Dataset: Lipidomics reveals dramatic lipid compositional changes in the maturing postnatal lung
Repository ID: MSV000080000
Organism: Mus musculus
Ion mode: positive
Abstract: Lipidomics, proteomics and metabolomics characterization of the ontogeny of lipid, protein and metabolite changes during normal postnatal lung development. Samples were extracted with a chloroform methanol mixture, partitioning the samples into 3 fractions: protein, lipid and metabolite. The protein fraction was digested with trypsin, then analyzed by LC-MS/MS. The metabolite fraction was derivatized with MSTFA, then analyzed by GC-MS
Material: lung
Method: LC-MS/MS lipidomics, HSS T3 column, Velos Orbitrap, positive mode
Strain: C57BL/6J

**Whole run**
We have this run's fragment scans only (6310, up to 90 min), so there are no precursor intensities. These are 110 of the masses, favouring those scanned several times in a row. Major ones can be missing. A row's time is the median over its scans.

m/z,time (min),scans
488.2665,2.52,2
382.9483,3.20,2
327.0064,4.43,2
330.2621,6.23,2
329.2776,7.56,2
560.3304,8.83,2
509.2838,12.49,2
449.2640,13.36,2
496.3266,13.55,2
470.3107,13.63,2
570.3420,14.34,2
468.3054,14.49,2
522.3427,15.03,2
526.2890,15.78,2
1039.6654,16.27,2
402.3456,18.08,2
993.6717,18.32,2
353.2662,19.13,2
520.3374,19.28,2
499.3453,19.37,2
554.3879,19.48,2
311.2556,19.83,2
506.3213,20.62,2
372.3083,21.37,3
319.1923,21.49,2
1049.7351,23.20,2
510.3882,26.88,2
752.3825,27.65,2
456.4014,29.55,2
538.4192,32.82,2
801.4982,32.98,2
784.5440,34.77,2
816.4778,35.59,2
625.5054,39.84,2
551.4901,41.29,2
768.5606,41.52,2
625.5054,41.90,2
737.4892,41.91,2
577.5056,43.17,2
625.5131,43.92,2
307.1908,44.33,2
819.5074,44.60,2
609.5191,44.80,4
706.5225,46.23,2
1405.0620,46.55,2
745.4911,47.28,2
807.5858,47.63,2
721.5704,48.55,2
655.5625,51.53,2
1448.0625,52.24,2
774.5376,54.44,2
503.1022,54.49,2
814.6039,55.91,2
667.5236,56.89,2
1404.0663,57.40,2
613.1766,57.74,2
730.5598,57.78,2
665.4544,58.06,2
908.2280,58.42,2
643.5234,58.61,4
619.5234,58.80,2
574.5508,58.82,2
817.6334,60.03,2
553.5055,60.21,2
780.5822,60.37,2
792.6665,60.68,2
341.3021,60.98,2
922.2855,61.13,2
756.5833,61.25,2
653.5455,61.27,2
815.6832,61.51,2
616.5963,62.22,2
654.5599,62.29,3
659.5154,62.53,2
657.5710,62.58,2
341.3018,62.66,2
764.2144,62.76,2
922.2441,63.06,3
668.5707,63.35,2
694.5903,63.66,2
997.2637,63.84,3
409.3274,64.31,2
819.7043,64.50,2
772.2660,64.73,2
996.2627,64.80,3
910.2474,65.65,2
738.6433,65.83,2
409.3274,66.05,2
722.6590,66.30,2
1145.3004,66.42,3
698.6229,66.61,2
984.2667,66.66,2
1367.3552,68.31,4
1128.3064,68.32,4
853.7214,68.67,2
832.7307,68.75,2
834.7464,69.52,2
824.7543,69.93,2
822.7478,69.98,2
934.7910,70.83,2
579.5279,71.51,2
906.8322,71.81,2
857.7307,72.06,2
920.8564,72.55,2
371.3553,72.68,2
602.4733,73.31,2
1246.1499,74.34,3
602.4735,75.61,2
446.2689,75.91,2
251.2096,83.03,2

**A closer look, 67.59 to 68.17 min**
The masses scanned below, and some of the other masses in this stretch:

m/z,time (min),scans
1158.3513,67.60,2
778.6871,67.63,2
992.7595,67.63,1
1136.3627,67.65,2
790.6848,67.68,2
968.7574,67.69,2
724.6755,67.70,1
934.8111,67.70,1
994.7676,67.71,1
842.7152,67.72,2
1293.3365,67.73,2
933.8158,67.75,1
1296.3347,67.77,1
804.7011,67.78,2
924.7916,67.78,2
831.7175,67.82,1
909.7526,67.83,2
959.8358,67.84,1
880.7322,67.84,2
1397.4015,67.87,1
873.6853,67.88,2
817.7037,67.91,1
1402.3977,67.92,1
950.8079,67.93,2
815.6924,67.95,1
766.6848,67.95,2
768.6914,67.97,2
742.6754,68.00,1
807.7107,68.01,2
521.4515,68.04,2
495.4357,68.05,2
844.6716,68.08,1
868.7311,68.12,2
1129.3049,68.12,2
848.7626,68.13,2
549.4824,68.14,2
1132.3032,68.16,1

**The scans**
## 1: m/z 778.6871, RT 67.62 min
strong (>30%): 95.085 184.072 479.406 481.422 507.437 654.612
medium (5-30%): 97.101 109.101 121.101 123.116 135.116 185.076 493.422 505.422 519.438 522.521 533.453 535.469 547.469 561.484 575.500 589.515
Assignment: triacylglycerol; TG 45:2; C48H88O6; [M+NH4]+.
Assigned peaks:
589.515 C38H69O4+
575.500 C37H67O4+
561.484 C36H65O4+
547.469 C35H63O4+
535.469 C34H63O4+
533.453 C34H61O4+
522.521 C34H68NO2+
519.438 C33H59O4+
507.437 C32H59O4+
505.422 C32H57O4+
493.422 C31H57O4+
481.422 C30H57O4+
479.406 C30H55O4+
135.116 C10H15+
123.116 C9H15+
121.101 C9H13+
109.101 C8H13+
97.101 C7H13+
95.085 C7H11+

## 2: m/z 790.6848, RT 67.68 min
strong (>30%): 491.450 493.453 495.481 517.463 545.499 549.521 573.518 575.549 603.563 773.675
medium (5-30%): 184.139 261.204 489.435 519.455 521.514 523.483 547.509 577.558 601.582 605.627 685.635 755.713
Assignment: Ion formula C49H92NO6+; adduct and structure open. A better scan would help confirm this.

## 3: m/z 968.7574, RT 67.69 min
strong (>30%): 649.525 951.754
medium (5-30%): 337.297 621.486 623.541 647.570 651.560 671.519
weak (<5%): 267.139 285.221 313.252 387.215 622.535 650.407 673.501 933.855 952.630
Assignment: Ion formula C63H102NO6+; adduct and structure open. A better scan would help confirm this.
Assigned peaks:
671.519 C42H71O6+
649.525 C39H71NO6+•
647.570 C45H75O2+
623.541 C45H69N+•
622.535 C38H72NO5+
621.486 C41H65O4+

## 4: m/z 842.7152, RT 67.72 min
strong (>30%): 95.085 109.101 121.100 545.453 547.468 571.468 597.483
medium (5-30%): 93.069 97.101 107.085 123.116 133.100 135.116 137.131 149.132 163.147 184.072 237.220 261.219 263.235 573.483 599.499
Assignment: triacylglycerol; TG 50:5; C53H92O6; [M+NH4]+.
Assigned peaks:
599.499 C39H67O4+
597.483 C39H65O4+
573.483 C37H65O4+
571.468 C37H63O4+
547.468 C35H63O4+
545.453 C35H61O4+
263.235 C18H31O+
261.219 C18H29O+
237.220 C16H29O+
163.147 C12H19+
149.132 C11H17+
137.131 C10H17+
135.116 C10H15+
133.100 C10H13+
123.116 C9H15+
121.100 C9H13+
109.101 C8H13+
107.085 C8H11+
97.101 C7H13+
95.085 C7H11+
93.069 C7H9+

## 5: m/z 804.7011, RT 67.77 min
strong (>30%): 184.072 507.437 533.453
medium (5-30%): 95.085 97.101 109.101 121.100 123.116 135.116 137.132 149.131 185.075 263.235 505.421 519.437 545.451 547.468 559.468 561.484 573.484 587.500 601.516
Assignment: Level 3: TG 47:3 | C50H90O6 | [M+NH4]+.
Assigned peaks:
601.516 C39H69O4+
587.500 C38H67O4+
573.484 C37H65O4+
561.484 C36H65O4+
559.468 C36H63O4+
547.468 C35H63O4+
545.451 C35H61O4+
533.453 C34H61O4+
519.437 C33H59O4+
507.437 C32H59O4+
505.421 C32H57O4+
263.235 C18H31O+
149.131 C11H17+
137.132 C10H17+
135.116 C10H15+
123.116 C9H15+
121.100 C9H13+
109.101 C8H13+
97.101 C7H13+
95.085 C7H11+

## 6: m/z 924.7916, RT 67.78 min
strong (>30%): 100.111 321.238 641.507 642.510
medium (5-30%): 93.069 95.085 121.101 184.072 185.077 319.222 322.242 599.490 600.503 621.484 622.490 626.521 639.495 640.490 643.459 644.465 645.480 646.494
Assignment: Tentative composition C59H106NO6+.

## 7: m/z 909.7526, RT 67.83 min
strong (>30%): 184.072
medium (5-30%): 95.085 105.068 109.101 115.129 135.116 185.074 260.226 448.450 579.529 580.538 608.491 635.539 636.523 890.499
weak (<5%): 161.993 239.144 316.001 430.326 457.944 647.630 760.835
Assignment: By mass alone: 135.116 C10H15+, 109.101 C8H13+, 95.085 C7H11+.

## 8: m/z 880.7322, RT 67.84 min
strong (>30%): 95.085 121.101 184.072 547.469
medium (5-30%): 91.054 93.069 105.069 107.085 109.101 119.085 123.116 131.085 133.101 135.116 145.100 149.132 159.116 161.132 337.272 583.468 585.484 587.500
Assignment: Level 3: TG 53:7 | C56H94O6 | [M+NH4]+.
Assigned peaks:
587.500 C38H67O4+
585.484 C38H65O4+
583.468 C38H63O4+
547.469 C35H63O4+
337.272 C21H37O3+
161.132 C12H17+
159.116 C12H15+
149.132 C11H17+
145.100 C11H13+
135.116 C10H15+
133.101 C10H13+
131.085 C10H11+
123.116 C9H15+
121.101 C9H13+
119.085 C9H11+
109.101 C8H13+
107.085 C8H11+
105.069 C8H9+
95.085 C7H11+
93.069 C7H9+
91.054 C7H7+

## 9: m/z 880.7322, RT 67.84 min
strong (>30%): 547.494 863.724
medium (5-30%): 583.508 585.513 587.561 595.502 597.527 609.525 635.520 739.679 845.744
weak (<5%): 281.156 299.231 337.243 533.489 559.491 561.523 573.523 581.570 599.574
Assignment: Tentative composition C56H98NO6+. Some main peaks are unassigned, so the spectrum may be mixed.

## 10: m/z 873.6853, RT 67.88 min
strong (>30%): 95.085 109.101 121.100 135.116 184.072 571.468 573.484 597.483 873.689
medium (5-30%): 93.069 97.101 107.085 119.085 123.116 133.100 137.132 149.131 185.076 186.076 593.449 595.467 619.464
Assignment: By mass alone: 149.131 C11H17+, 137.132 C10H17+, 135.116 C10H15+, 133.100 C10H13+, 123.116 C9H15+, 121.100 C9H13+, 119.085 C9H11+, 109.101 C8H13+, 107.085 C8H11+, 97.101 C7H13+, 95.085 C7H11+, 93.069 C7H9+.

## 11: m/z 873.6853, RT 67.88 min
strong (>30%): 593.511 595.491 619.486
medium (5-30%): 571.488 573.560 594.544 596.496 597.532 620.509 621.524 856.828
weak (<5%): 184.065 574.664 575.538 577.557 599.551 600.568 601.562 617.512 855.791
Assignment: Ion C55H94NaO6+, likely [M+Na]+ of C55H94O6; structure open. Likely class: Glycerolipids. A better scan would help confirm this.
Assigned peaks:
620.509 C40H69NaO3+•
619.486 C36H68NaO6+
595.491 C36H67O6+
573.560 C39H73O2+
571.488 C34H67O6+

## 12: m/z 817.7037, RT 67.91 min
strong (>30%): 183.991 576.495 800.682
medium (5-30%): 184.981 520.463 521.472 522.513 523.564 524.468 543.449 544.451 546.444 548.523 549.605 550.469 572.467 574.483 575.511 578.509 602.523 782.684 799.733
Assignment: Tentative composition C51H94NO6+. What was isolated is the M+1 isotope of that ion.

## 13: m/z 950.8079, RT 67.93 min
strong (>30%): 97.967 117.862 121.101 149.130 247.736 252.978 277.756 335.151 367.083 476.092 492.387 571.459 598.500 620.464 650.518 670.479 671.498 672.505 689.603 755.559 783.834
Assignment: Tentative composition C61H108NO6+.

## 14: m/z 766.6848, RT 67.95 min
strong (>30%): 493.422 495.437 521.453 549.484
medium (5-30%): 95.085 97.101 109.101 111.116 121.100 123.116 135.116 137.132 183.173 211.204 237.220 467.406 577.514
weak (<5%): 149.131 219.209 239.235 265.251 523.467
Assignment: Level 3: TG 44:1 | C47H88O6 | [M+NH4]+.
Assigned peaks:
577.514 C37H69O4+
549.484 C35H65O4+
523.467 C33H63O4+
521.453 C33H61O4+
495.437 C31H59O4+
493.422 C31H57O4+
467.406 C29H55O4+
265.251 C18H33O+
237.220 C16H29O+
211.204 C14H27O+
183.173 C12H23O+
137.132 C10H17+
135.116 C10H15+
123.116 C9H15+
121.100 C9H13+
111.116 C8H15+
109.101 C8H13+
97.101 C7H13+
95.085 C7H11+

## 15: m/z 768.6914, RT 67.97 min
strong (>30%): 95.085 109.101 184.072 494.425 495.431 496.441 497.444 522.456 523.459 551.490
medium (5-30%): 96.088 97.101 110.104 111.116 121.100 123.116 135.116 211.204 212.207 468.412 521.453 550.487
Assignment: By mass alone: 135.116 C10H15+, 123.116 C9H15+, 121.100 C9H13+, 111.116 C8H15+, 109.101 C8H13+, 97.101 C7H13+, 95.085 C7H11+.

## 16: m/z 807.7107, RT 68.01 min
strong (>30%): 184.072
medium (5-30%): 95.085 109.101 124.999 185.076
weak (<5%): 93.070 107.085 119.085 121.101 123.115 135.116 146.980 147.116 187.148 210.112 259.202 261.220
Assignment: By mass alone: 109.101 C8H13+, 95.085 C7H11+.

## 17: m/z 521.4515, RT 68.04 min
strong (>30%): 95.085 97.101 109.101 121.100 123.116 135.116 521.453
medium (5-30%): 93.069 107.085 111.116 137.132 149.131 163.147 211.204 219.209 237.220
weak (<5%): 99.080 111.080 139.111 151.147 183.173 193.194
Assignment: Ion formula C33H61O4+; adduct and structure open.
Assigned peaks:
521.453 C33H61O4+ precursor
237.220 C16H29O+
219.209 C16H27+
211.204 C14H27O+
193.194 C14H25+
183.173 C12H23O+
163.147 C12H19+
151.147 C11H19+
149.131 C11H17+
139.111 C9H15O+
137.132 C10H17+
135.116 C10H15+
123.116 C9H15+
121.100 C9H13+
111.116 C8H15+
111.080 C7H11O+
109.101 C8H13+
107.085 C8H11+
99.080 C6H11O+
97.101 C7H13+
95.085 C7H11+
93.069 C7H9+

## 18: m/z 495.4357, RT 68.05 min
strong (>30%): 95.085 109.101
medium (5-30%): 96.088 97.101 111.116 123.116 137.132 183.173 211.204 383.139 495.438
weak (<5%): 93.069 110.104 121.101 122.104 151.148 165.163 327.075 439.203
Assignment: Tentative composition C31H59O4+.
Assigned peaks:
495.438 C31H59O4+ precursor
211.204 C14H27O+
183.173 C12H23O+
137.132 C10H17+
123.116 C9H15+
121.101 C9H13+
111.116 C8H15+
109.101 C8H13+
97.101 C7H13+
95.085 C7H11+

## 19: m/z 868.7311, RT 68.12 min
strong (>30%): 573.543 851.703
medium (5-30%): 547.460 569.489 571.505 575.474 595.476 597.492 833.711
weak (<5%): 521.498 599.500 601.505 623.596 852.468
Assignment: Ion formula C55H98NO6+; adduct and structure open.

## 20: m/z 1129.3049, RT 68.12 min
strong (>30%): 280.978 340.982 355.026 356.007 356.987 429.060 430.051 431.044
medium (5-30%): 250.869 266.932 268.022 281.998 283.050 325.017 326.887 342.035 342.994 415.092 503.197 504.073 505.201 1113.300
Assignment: Reads as siloxane background ion. A better scan would help confirm this.

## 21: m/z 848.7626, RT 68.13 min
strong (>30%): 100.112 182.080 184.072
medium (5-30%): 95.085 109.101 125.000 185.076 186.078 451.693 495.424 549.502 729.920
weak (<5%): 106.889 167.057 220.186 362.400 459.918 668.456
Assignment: By mass alone: 109.101 C8H13+, 100.112 C6H14N+, 95.085 C7H11+.

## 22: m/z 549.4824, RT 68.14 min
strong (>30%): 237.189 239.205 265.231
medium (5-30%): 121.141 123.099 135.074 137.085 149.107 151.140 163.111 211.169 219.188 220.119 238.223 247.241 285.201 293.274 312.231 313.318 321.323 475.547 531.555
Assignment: Ion formula C35H65O4+; adduct and structure open. A better scan would help confirm this.

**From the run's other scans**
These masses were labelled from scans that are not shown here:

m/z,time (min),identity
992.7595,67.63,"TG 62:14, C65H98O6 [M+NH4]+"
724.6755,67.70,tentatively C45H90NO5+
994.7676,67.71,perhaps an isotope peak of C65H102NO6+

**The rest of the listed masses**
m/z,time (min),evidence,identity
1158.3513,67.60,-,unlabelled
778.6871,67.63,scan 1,"TG 45:2, C48H88O6 [M+NH4]+"
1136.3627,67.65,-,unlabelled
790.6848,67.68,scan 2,probably C49H92NO6+
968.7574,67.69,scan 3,probably C63H102NO6+
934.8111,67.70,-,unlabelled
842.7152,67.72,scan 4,"TG 50:5, C53H92O6 [M+NH4]+"
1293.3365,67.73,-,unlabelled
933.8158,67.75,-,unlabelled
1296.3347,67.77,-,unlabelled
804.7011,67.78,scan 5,"TG 47:3, C50H90O6 [M+NH4]+"
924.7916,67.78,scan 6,tentatively C59H106NO6+
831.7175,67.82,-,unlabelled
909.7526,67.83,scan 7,unlabelled
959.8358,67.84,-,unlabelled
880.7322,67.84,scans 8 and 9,"TG 53:7, C56H94O6 [M+NH4]+"
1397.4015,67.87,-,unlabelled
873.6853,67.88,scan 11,probably C55H94O6 [M+Na]+
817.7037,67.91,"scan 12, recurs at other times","perhaps an isotope peak of C51H94NO6+ (perhaps background, or a peak's tail)"
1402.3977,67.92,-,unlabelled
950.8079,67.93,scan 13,tentatively C61H108NO6+
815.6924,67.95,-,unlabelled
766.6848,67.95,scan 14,"TG 44:1, C47H88O6 [M+NH4]+"
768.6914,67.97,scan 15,unlabelled
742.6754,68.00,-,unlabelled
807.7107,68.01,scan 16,unlabelled
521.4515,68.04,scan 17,C33H61O4+
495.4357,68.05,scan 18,tentatively C31H59O4+
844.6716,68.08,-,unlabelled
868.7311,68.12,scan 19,probably C55H98NO6+
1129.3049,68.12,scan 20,probably a siloxane background ion
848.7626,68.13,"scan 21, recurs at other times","unlabelled (perhaps background, or a peak's tail)"
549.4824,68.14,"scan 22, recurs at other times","probably C35H65O4+ (perhaps background, or a peak's tail)"
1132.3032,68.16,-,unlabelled